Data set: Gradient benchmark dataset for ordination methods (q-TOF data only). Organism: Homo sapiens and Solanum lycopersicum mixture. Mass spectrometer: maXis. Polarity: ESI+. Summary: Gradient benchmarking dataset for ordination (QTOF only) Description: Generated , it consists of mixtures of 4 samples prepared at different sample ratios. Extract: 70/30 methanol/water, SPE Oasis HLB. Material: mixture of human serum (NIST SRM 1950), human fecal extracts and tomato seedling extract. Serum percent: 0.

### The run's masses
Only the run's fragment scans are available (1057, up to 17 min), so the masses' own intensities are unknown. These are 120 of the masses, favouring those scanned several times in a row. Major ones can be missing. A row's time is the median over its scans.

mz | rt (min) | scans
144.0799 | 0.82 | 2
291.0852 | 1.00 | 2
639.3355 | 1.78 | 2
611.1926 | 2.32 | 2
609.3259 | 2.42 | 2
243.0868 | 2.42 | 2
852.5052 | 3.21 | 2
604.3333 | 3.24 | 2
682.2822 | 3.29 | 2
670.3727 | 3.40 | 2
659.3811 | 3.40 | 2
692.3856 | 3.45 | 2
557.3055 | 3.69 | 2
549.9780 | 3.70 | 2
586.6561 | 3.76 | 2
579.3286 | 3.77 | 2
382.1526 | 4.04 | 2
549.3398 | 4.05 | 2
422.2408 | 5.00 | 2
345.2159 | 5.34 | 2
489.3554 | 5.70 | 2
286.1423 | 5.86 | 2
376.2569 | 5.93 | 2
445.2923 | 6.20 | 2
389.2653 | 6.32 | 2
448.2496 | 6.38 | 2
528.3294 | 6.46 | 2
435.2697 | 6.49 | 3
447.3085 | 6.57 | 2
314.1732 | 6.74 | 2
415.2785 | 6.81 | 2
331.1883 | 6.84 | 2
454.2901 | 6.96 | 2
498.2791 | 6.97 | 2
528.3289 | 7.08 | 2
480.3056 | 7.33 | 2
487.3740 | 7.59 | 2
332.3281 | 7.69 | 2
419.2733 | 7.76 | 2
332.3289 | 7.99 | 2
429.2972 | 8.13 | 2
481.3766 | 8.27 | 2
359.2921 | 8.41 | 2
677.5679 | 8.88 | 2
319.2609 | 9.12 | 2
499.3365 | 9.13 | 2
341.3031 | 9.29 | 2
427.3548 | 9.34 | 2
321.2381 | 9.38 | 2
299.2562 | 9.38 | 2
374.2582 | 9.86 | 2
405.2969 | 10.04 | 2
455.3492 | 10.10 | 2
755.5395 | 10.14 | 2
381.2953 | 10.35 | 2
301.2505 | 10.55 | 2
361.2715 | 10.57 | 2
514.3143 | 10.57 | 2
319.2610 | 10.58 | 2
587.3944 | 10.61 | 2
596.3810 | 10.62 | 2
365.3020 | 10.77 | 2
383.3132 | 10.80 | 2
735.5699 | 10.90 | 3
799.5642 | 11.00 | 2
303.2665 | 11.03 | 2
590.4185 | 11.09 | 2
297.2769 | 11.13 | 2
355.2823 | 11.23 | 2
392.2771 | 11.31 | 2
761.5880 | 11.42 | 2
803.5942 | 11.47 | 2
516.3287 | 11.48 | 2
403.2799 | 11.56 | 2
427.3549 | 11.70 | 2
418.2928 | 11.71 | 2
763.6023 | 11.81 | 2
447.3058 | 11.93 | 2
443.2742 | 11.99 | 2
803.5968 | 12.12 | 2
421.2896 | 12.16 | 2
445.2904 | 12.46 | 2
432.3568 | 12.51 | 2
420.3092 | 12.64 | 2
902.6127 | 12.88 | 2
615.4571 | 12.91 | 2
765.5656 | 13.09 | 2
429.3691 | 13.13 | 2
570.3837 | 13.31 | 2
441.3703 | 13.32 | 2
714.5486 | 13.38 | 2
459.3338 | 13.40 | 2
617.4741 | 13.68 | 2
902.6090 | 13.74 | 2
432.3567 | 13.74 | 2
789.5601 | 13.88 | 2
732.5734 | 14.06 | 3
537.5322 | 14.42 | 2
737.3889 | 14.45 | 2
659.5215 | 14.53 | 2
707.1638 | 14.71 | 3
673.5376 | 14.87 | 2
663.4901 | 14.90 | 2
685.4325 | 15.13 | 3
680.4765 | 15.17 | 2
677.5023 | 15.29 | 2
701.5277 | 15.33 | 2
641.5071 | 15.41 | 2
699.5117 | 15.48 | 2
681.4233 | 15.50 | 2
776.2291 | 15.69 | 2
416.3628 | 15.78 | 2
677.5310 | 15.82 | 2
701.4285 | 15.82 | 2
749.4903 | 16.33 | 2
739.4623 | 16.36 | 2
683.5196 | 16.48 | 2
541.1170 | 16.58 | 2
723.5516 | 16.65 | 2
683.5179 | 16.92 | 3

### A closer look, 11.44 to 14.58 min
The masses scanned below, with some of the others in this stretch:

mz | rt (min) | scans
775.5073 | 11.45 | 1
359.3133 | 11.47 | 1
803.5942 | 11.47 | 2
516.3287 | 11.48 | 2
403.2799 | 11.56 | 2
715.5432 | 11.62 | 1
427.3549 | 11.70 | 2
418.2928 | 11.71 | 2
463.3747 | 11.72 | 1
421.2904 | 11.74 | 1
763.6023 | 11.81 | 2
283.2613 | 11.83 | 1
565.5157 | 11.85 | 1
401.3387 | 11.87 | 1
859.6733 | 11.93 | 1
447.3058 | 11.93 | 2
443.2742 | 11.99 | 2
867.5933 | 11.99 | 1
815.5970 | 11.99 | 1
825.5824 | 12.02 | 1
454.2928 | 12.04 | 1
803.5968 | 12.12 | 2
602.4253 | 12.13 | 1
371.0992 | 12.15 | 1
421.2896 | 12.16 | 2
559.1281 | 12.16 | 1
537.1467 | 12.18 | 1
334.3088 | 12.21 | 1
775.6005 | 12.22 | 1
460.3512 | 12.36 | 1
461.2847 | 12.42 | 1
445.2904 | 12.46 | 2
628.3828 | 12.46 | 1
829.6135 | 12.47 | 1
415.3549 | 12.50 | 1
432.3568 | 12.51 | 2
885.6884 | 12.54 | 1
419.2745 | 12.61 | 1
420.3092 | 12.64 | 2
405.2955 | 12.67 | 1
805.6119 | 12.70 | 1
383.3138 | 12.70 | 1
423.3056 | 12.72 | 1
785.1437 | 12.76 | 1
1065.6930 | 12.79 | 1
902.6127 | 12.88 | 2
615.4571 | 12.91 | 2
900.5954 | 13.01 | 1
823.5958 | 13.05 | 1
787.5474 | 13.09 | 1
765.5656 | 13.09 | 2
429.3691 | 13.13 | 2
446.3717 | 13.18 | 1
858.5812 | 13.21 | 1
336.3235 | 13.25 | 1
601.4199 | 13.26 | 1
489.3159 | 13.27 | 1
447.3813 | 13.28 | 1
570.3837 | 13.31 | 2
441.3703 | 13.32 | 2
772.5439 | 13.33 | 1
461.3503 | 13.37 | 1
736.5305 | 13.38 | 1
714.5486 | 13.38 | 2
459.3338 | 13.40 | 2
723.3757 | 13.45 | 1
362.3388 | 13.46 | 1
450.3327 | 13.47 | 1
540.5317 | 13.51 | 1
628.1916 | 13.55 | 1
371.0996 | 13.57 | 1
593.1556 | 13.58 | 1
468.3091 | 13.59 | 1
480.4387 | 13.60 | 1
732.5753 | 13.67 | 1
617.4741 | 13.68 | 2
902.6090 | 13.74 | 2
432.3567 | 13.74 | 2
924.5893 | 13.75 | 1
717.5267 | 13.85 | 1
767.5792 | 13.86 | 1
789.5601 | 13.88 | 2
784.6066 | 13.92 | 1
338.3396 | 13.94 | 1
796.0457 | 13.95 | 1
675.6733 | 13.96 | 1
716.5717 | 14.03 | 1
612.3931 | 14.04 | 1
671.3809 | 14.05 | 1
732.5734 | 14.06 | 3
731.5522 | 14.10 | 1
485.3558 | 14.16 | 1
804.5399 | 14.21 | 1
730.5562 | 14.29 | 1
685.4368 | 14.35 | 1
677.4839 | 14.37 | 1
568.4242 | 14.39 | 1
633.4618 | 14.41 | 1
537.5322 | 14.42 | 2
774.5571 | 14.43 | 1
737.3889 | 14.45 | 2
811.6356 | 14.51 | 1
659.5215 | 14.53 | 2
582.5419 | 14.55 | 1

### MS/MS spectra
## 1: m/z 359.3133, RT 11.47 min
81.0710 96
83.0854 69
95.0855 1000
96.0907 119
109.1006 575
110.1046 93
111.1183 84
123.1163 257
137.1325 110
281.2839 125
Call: Likely formula C21H42O4 ([M+H]+, ion C21H43O4+).
Annotated peaks:
- 83.0854 C6H11+
- 95.0855 C7H11+
- 109.1006 C8H13+
- 123.1163 C9H15+
- 137.1325 C10H17+
- 281.2839 C19H37O+
Candidates for C21H42O4 [M+H]+, with the chance of each:
- CCCCCCCCCCCCCCCC(O)CC(O)COC(C)=O (in silico) (0.19)
- methyl 3,8-dihydroxyicosanoate, CCCCCCCCCCCCC(O)CCCCC(O)CC(=O)OC (0.03)
- not listed (0.78)

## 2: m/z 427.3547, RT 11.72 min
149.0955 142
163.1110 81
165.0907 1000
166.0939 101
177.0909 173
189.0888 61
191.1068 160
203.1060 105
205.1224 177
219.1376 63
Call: Composition C29H47O2+; not identified further. Class: Prenol lipids.
Annotated peaks:
- 149.0955 C10H13O+
- 163.1110 C11H15O+
- 165.0907 C10H13O2+
- 177.0909 C11H13O2+
- 191.1068 C12H15O2+
- 203.1060 C13H15O2+
- 205.1224 C13H17O2+
- 219.1376 C14H19O2+
Candidates for C29H46O2 [M+H]+, with the chance of each:
- CC(C)=CCCC(C)=CCCC(C)CCCC1(C)CCc2c(C)c(O)c(C)c(C)c2O1 (0.46)
- not listed (0.54)

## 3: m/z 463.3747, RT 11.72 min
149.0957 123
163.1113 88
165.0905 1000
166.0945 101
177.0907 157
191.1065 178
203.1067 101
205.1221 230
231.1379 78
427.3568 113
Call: Likely formula C29H50O4 ([M+H]+, ion C29H51O4+). Class: Prenol lipids.
Annotated peaks:
- 149.0957 C10H13O+
- 163.1113 C11H15O+
- 165.0905 C10H13O2+
- 177.0907 C11H13O2+
- 191.1065 C12H15O2+
- 203.1067 C13H15O2+
- 205.1221 C13H17O2+
- 231.1379 C15H19O2+
- 427.3568 C29H47O2+
Candidates for C29H50O4 [M+H]+, with the chance of each:
- Cc1c(C)c2c(c(C)c1O)CCC(C)(CCCC(C)CCCC(C)(O)CCCC(C)(C)O)O2 (0.22)
- Cc1c(C)c2c(c(C)c1O)CCC(C)(CCCC(C)CC(O)CC(C)CCCC(C)(C)O)O2 (0.05)
- CC1=C(C)C(=O)C(CCC(C)(O)CCCC(C)CCCC(C)CCCC(C)CO)=C(C)C1=O (0.04)
- not listed (0.69)

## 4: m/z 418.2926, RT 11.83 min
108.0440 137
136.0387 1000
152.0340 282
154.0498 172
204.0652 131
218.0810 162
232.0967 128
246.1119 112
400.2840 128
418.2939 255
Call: Composition C25H40NO4+; not identified further. Class: Benzene and substituted derivatives.
Annotated peaks:
- 108.0440 C6H6NO+
- 136.0387 C7H6NO2+
- 152.0340 C7H6NO3+
- 154.0498 C7H8NO3+
- 204.0652 C11H10NO3+
- 218.0810 C12H12NO3+
- 232.0967 C13H14NO3+
- 246.1119 C14H16NO3+
- 400.2840 C25H38NO3+
- 418.2939 precursor

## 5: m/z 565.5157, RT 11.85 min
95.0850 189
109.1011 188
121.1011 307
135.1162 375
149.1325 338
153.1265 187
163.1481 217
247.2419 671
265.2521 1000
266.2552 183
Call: Composition C36H69O4+; not identified further. Class: Fatty Acyls.
Annotated peaks:
- 95.0850 C7H11+
- 109.1011 C8H13+
- 121.1011 C9H13+
- 135.1162 C10H15+
- 149.1325 C11H17+
- 153.1265 C10H17O+
- 163.1481 C12H19+
- 247.2419 C18H31+
- 265.2521 C18H33O+

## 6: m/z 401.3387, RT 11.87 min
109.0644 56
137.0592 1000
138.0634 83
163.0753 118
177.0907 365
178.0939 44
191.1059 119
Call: Composition C27H45O2+; not identified further. Class: Prenol lipids.
Annotated peaks:
- 109.0644 C7H9O+
- 137.0592 C8H9O2+
- 163.0753 C10H11O2+
- 177.0907 C11H13O2+
- 191.1059 C12H15O2+

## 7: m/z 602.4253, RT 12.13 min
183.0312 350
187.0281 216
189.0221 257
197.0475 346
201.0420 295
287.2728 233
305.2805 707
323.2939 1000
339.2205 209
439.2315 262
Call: Ion formula probably C40H57O4+. The selected precursor is its M+1 isotope peak.

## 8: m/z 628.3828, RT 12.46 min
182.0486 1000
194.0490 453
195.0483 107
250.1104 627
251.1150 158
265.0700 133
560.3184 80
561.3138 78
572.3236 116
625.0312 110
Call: Neutral losses: C4H8 to 572.3236.

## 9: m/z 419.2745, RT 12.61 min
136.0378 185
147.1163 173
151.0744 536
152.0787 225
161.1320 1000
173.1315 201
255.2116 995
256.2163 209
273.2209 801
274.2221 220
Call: Fragments with one fitting formula: 173.1315 C13H17+, 161.1320 C12H17+, 147.1163 C11H15+.

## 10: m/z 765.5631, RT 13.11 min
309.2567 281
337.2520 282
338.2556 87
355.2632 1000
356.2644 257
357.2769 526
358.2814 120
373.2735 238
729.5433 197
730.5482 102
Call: Ion formula probably C48H77O7+.
Annotated peaks:
- 309.2567 C23H33+
- 337.2520 C24H33O+
- 355.2632 C24H35O2+
- 357.2769 C24H37O2+
- 373.2735 C24H37O3+
- 729.5433 C48H73O5+
- 730.5482 C48H74O5+•
Candidates for C48H76O7 [M+H]+, with the chance of each:
- CC(CCC(=O)OC1CCC2(C)C(CCC3C2CC(O)C2(C)C(C(C)CCC(=O)O)CCC32)C1)C1CCC2C3CCC4CC(O)CCC4(C)C3CC(=O)C12C (0.16)
- not listed (0.84)

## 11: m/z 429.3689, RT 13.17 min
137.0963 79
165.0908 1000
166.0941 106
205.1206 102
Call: Likely formula C29H48O2 ([M+H]+, ion C29H49O2+).
Annotated peaks:
- 137.0963 C9H13O+
- 165.0908 C10H13O2+
Candidates for C29H48O2 [M+H]+, with the chance of each:
- Cc1c(C)c2c(c(C)c1O)CCC(C)(C=CCC(C)CCCC(C)CCCC(C)C)O2 (0.19)
- Cc1c(C)c2c(c(C)c1O)CCC(C)(CCCC(C)CCCC(C)CCC1CC1C)O2 (0.05)
- C=C(C)C(CCC(C)CCCC(C)C)CCC1(C)CCc2c(C)c(O)c(C)c(C)c2O1 (0.04)
- CCCCCCCCCCCCCC=CCC1(C)CCc2c(C)c(O)c(C)c(C)c2O1 (0.03)
- not listed (0.69)

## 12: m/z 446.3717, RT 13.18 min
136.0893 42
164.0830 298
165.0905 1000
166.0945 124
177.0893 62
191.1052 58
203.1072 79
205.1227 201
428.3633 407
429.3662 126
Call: Level 4: C27H47N3O2 | [M+H]+.
Annotated peaks:
- 164.0830 C10H12O2+•
- 165.0905 C10H13O2+
- 203.1072 C13H15O2+
- 205.1227 C13H17O2+
- 428.3633 C27H46N3O+

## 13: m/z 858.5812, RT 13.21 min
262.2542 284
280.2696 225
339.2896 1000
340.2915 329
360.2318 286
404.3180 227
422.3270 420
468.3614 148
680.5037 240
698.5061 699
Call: Tentatively CCCCCCCCC=CCCCCCCCC(=O)OCC(COP(=O)(O)OCCNC(=O)CCCC(=O)O)OC(=O)CCCCCCCC=CCCCCCCCC or a related isomer (C46H84NO11P, [M+H]+). A better scan would help confirm this.
Annotated peaks:
- 339.2896 C21H39O3+
- 360.2318 C25H30NO+
- 422.3270 C25H44NO4+

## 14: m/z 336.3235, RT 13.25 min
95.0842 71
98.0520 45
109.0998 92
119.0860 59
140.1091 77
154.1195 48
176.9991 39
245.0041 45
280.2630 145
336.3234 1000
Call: Ion formula probably C22H42NO+.

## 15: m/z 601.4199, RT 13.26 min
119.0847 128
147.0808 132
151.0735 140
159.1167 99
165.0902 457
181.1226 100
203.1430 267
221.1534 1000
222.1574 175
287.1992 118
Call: Ion formula probably C40H57O4+.
Annotated peaks:
- 119.0847 C9H11+
- 147.0808 C10H11O+
- 159.1167 C12H15+
- 165.0902 C10H13O2+
- 181.1226 C11H17O2+
- 203.1430 C14H19O+
- 221.1534 C14H21O2+
- 287.1992 C19H27O2+

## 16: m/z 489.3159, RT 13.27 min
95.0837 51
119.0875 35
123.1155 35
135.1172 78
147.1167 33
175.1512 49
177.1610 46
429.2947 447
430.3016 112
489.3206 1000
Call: Fragments with one fitting formula: 147.1167 C11H15+, 135.1172 C10H15+.

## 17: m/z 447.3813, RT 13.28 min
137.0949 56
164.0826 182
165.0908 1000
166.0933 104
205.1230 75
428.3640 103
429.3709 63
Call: Tentatively Cc1c(C)c2c(c(C)c1O)CCC(C)(CCCC(C)CC(O)CC(C)CCCC(C)C)O2 or a related isomer (C29H50O3, [M+H]+). Class: Prenol lipids.
Annotated peaks:
- 137.0949 C9H13O+
- 164.0826 C10H12O2+•
- 165.0908 C10H13O2+
- 428.3640 C29H48O2+•
- 429.3709 C29H49O2+

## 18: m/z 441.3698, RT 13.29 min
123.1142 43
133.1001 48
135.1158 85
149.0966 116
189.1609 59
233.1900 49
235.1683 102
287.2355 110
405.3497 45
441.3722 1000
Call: Composition C30H49O2+; not identified further.

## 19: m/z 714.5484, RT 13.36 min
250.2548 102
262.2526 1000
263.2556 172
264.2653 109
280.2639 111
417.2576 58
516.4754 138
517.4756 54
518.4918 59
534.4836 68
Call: Tentatively the lipid HexCer 34:2;O3 (C40H75NO9, [M+H]+). A better scan would help confirm this.
Annotated peaks:
- 262.2526 C18H32N+
- 280.2639 C18H34NO+
- 516.4754 C34H62NO2+
- 517.4756 C38H61+
- 518.4918 C34H64NO2+

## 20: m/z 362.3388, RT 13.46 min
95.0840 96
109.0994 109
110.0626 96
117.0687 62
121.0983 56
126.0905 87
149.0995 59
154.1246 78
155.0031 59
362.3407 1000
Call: Ion formula probably C24H44NO+. A better scan would help confirm this.

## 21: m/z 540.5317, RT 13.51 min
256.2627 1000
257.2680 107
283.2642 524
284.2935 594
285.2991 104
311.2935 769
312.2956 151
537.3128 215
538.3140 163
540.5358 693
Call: Composition C34H70NO3+; not identified further. A better scan would help confirm this.
Annotated peaks:
- 256.2627 C16H34NO+
- 284.2935 C18H38NO+
- 311.2935 C20H39O2+
- 540.5358 precursor

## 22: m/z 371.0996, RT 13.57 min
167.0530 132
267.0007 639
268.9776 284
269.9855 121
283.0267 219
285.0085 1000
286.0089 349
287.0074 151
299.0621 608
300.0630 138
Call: Unassigned.

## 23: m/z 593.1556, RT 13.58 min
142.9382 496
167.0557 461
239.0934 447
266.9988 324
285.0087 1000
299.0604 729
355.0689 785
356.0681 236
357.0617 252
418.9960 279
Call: Unassigned.

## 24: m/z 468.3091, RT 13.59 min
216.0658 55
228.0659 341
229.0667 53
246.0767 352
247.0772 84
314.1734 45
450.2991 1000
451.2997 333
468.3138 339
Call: Composition C29H42NO4+; not identified further.
Annotated peaks:
- 216.0658 C12H10NO3+
- 228.0659 C13H10NO3+
- 246.0767 C13H12NO4+
- 314.1734 C19H24NO3+
- 450.2991 C29H40NO3+
- 468.3138 precursor

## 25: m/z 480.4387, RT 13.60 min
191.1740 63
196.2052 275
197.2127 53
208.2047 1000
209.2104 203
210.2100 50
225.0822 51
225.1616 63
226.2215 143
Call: Tentatively the lipid Cer 30:2;O2 (C30H57NO3, [M+H]+). A better scan would help confirm this.
Annotated peaks:
- 196.2052 C13H26N+
- 208.2047 C14H26N+

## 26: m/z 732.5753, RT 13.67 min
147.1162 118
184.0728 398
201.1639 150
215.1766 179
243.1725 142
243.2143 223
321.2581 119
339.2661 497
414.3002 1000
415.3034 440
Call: Fragments with one fitting formula: 147.1162 C11H15+.

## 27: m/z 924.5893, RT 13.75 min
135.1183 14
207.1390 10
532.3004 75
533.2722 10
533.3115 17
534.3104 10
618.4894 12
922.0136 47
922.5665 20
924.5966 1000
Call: Ion formula probably C50H87NO12P+. A better scan would help confirm this.
Annotated peaks:
- 532.3004 C26H47NO8P+
- 533.3115 C30H45O8+
- 534.3104 C30H47O6P+•
- 618.4894 C41H64NO3+
- 924.5966 precursor
Candidates for C50H86NO12P [M+H]+, with the chance of each:
- PC(DiMe(11,5)/PGE2), CCCCCc1oc(CCCCCCCCCCC(=O)OCC(COP(=O)([O-])OCC[N+](C)(C)C)OC(=O)CCCC=CCC2C(=O)CC(O)C2C=CC(O)CCCCC)c(C)c1C (0.14)
- CCCCCC=CCC=CCC=CCC=CCCCCCC(=O)OC(COC(=O)CCCC=CCC1C(O)CC(O)OC1C=CC(O)CCCCC)COP(=O)([O-])OCC[N+](C)(C)C (0.05)
- CCCCCC=CCC=CCC=CCC=CCCCCCC(=O)OCC(COP(=O)([O-])OCC[N+](C)(C)C)OC(=O)CCCC=CCC1C(O)CC(O)OC1C=CC(O)CCCCC (0.03)
- not listed (0.78)

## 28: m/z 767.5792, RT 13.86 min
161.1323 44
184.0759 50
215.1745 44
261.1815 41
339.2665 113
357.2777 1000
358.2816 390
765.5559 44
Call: Likely formula C48H78O7 ([M+H]+, ion C48H79O7+). A better scan would help confirm this.
Annotated peaks:
- 161.1323 C12H17+
- 339.2665 C24H35O+
- 357.2777 C24H37O2+
Candidates for C48H78O7 [M+H]+, with the chance of each:
- CC(CCC(=O)OC1CCC2(C)C(C1)CC(O)C1C2CCC2(C)C(C(C)CCC(=O)O)CCC12)C1CCC2C3C(O)CC4CC(O)CCC4(C)C3CCC12C (0.12)
- CC(CCC(=O)O)C1CCC2C3C(O)CC4CC(OC(=O)CCC(C)C5CCC6C7CCC8CC(O)CCC8(C)C7CC(O)C56C)CCC4(C)C3CCC12C (0.03)
- CC(CCC(=O)OC1CCC2(C)C(CCC3C2CC(O)C2(C)C(C(C)CCC(=O)O)CCC32)C1)C1CCC2C3CCC4CC(O)CCC4(C)C3CC(O)C12C (0.03)
- CC(CCC(=O)OC1CCC2(C)C(CCC3C2CC(O)C2(C)C(C(C)CCC(=O)O)CCC32)C1)C1CCC2C3C(O)CC4CC(O)CCC4(C)C3CCC12C (0.03)
- not listed (0.79)

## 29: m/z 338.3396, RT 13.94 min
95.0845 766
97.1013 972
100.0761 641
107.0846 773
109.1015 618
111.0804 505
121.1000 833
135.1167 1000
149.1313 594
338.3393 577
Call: Likely formula C22H43NO ([M+H]+, ion C22H44NO+). Class: Fatty Acyls.
Annotated peaks:
- 95.0845 C7H11+
- 97.1013 C7H13+
- 100.0761 C5H10NO+
- 107.0846 C8H11+
- 109.1015 C8H13+
- 111.0804 C7H11O+
- 121.1000 C9H13+
- 135.1167 C10H15+
- 149.1313 C11H17+
- 338.3393 precursor

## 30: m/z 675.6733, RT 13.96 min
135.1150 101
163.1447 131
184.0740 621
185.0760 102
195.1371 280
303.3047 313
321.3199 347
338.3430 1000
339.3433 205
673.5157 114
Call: Appears at about the same time as scan 29, and the two masses fit one molecule, C22H43NO, as [M+H]+ there and [2M+H]+ here. Without that clue: The ion at 338.3430 would be the monomer if this is a proton-bound dimer.

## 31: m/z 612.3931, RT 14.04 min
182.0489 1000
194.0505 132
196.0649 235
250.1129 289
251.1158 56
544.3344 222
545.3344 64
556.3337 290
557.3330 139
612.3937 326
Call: Neutral losses: C4H8 to 556.3337, C5H8 to 544.3344.

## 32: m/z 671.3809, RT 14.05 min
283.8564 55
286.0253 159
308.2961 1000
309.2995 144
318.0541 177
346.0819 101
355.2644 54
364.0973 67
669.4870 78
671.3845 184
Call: Ion formula probably C38H56ClN2O6+.

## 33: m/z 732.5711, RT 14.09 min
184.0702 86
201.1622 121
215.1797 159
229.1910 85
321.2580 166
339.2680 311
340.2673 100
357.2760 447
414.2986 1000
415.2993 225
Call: No confident match or formula.

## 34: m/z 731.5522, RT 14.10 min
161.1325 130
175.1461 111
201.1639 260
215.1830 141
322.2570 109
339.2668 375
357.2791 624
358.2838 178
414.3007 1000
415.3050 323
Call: Fragments with one fitting formula: 161.1325 C12H17+.

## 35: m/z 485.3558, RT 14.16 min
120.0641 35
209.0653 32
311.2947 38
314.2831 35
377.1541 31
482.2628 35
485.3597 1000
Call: Ion formula probably C29H50NaO4+. Another ion of the same compound would help confirm this.

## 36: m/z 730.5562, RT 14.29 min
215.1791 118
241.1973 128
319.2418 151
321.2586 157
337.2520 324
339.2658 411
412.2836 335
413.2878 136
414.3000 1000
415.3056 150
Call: Likely formula C44H75NO7 ([M+H]+, ion C44H76NO7+). A better scan would help confirm this.
Annotated peaks:
- 215.1791 C16H23+
- 319.2418 C24H31+
- 337.2520 C24H33O+
- 412.2836 C26H38NO3+
- 414.3000 C26H40NO3+
Candidates for C44H75NO7 [M+H]+, with the chance of each:
- CCCCCCC(O)CC=CCCCCCCCC(=O)OC1CCC2(C)C(CCC3C2CC(O)C2(C)C(C(C)CCC(=O)NCC(=O)O)CCC32)C1 (in silico) (0.16)
- not listed (0.84)

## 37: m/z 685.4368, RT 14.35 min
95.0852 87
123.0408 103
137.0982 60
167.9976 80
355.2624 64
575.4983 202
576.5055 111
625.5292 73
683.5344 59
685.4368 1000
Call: Fragments with one fitting formula: 95.0852 C7H11+.

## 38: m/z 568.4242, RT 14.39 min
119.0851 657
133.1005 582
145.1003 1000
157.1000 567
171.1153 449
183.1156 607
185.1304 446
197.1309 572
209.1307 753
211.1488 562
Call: Fragments with one fitting formula: 145.1003 C11H13+, 133.1005 C10H13+, 119.0851 C9H11+.

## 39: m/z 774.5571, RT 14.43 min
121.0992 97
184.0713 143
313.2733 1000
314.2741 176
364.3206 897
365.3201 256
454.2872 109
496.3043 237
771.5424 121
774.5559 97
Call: Ion formula probably C42H81NO9P+. A better scan would help confirm this.
Annotated peaks:
- 313.2733 C19H37O3+
- 364.3206 C23H42NO2+
- 365.3201 C27H41+
- 496.3043 C23H47NO8P+
- 774.5559 precursor

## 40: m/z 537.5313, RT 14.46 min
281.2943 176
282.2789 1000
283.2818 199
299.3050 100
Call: Tentatively N-[2-(hexadecanoylamino)ethyl]hexadecanamide, CCCCCCCCCCCCCCCC(=O)NCCNC(=O)CCCCCCCCCCCCCCC or a related isomer (C34H68N2O2, [M+H]+). Class: Fatty Acyls.
Annotated peaks:
- 281.2943 C18H37N2+
- 282.2789 C18H36NO+
- 299.3050 C18H39N2O+
Candidates for C34H68N2O2 [M+H]+, with the chance of each:
- N-[2-(hexadecanoylamino)ethyl]hexadecanamide, CCCCCCCCCCCCCCCC(=O)NCCNC(=O)CCCCCCCCCCCCCCC (0.40)
- not listed (0.60)

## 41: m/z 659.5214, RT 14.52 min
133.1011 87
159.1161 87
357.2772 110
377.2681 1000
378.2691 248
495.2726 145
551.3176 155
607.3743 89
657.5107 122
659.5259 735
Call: Composition C41H71O6+; not identified further.
Annotated peaks:
- 133.1011 C10H13+
- 159.1161 C12H15+
- 357.2772 C24H37O2+
- 377.2681 C23H37O4+
- 659.5259 precursor

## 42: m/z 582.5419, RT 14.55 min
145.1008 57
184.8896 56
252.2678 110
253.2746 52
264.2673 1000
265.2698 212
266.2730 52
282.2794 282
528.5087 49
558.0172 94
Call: Likely formula C36H71NO4 ([M+H]+, ion C36H72NO4+).
Annotated peaks:
- 145.1008 C11H13+
- 252.2678 C17H34N+
- 264.2673 C18H34N+
- 282.2794 C18H36NO+

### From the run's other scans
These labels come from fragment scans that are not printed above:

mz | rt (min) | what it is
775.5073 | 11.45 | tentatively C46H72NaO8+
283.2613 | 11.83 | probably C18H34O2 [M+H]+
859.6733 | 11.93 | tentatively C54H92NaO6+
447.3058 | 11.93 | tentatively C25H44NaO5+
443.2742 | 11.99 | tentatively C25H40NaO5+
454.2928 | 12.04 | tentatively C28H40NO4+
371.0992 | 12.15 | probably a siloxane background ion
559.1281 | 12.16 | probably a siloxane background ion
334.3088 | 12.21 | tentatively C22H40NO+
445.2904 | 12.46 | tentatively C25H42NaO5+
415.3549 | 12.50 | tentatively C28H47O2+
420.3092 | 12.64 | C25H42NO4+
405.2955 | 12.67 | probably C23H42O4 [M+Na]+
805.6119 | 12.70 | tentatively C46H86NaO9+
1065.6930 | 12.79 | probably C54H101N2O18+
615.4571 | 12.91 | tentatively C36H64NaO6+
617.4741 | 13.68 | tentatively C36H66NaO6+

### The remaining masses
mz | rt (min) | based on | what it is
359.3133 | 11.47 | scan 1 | probably C21H42O4 [M+H]+
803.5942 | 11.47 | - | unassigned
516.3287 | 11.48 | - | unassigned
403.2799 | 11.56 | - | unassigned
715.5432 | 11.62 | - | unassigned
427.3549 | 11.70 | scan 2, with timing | probably [M+H-2H2O]+ of the molecule that gives 463.3747 (C29H50O4)
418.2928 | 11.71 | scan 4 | C25H40NO4+
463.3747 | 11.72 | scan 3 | probably C29H50O4 [M+H]+
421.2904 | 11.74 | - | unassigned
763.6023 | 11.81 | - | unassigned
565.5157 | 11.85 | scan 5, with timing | probably [2M+H]+ of the molecule that gives 283.2613 (C18H34O2)
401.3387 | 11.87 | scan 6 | C27H45O2+
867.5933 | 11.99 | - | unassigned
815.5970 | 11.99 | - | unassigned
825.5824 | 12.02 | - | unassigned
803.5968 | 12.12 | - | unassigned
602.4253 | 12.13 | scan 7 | perhaps an isotope peak of C40H57O4+
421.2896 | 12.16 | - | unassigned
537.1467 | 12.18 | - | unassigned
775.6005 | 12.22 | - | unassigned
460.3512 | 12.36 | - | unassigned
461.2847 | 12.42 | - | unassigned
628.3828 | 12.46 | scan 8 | unassigned
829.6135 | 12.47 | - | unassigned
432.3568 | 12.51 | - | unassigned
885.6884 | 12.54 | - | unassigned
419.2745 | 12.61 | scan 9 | unassigned
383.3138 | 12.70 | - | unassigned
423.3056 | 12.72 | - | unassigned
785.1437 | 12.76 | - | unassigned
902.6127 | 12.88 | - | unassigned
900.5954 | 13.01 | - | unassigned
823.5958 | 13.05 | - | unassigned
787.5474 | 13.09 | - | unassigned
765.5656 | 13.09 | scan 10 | tentatively C48H77O7+
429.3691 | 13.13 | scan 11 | probably C29H48O2 [M+H]+
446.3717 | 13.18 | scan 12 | probably C27H47N3O2 [M+H]+
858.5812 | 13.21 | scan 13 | tentatively CCCCCCCCC=CCCCCCCCC(=O)OCC(COP(=O)(O)OCCNC(=O)CCCC(=O)O)OC(=O)CCCCCCCC=CCCCCCCCC or an isomer, C46H84NO11P [M+H]+
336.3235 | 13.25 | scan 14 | tentatively C22H42NO+
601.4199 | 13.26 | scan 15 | tentatively C40H57O4+
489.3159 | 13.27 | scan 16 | unassigned
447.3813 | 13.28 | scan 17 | tentatively Cc1c(C)c2c(c(C)c1O)CCC(C)(CCCC(C)CC(O)CC(C)CCCC(C)C)O2 or an isomer, C29H50O3 [M+H]+
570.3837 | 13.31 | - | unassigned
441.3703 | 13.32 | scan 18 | probably C30H49O2+
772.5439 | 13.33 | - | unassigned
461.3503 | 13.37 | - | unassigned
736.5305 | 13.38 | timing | probably [M+Na]+ of the molecule that gives 714.5486 (tentatively HexCer 34:2;O3)
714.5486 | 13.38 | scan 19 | tentatively HexCer 34:2;O3, C40H75NO9 [M+H]+
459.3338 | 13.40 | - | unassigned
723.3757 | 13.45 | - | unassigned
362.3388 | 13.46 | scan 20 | tentatively C24H44NO+
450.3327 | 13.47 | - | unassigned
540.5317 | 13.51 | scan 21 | probably C34H70NO3+
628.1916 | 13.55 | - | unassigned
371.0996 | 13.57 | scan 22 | unassigned
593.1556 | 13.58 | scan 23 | unassigned
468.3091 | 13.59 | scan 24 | C29H42NO4+
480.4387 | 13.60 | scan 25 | tentatively Cer 30:2;O2, C30H57NO3 [M+H]+
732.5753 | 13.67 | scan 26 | unassigned
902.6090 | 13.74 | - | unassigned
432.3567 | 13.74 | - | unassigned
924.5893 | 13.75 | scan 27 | tentatively C50H87NO12P+
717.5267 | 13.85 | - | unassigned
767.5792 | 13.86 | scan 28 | probably C48H78O7 [M+H]+
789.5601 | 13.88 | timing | probably [M+Na]+ of the molecule that gives 767.5792 (C48H78O7)
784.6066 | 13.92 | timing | probably [M+NH4]+ of the molecule that gives 767.5792 (C48H78O7)
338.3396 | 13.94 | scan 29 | probably C22H43NO [M+H]+
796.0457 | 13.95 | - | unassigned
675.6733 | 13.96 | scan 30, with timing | probably [2M+H]+ of the molecule that gives 338.3396 (C22H43NO)
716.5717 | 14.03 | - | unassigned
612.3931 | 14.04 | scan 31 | unassigned
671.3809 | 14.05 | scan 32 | tentatively C38H56ClN2O6+
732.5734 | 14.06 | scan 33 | unassigned
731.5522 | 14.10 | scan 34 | unassigned
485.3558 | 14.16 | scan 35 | tentatively C29H50NaO4+
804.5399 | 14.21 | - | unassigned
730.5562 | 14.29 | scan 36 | probably C44H75NO7 [M+H]+
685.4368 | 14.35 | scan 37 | unassigned
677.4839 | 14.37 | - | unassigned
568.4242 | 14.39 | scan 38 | unassigned
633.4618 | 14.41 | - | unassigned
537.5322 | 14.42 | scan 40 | tentatively N-[2-(hexadecanoylamino)ethyl]hexadecanamide or an isomer, C34H68N2O2 [M+H]+, usually a lab contaminant
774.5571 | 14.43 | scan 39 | tentatively C42H81NO9P+
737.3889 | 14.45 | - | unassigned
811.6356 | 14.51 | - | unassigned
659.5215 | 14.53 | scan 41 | C41H71O6+
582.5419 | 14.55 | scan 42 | probably C36H71NO4 [M+H]+

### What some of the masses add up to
- At 11.72 min, 2 masses probably come from one molecule, C29H50O4: 463.3747 [M+H]+ and 427.3549 [M+H-2H2O]+.
- At 11.83 min, 2 masses probably come from one molecule, C18H34O2: 283.2613 [M+H]+ and 565.5157 [2M+H]+.
- At 13.38 min, 2 masses probably come from one molecule, tentatively HexCer 34:2;O3 (C40H75NO9): 714.5486 [M+H]+ and 736.5305 [M+Na]+.
- At 13.86 min, 3 masses probably come from one molecule, C48H78O7: 767.5792 [M+H]+, 789.5601 [M+Na]+ and 784.6066 [M+NH4]+.
- At 13.94 min, 2 masses probably come from one molecule, C22H43NO: 338.3396 [M+H]+ and 675.6733 [2M+H]+.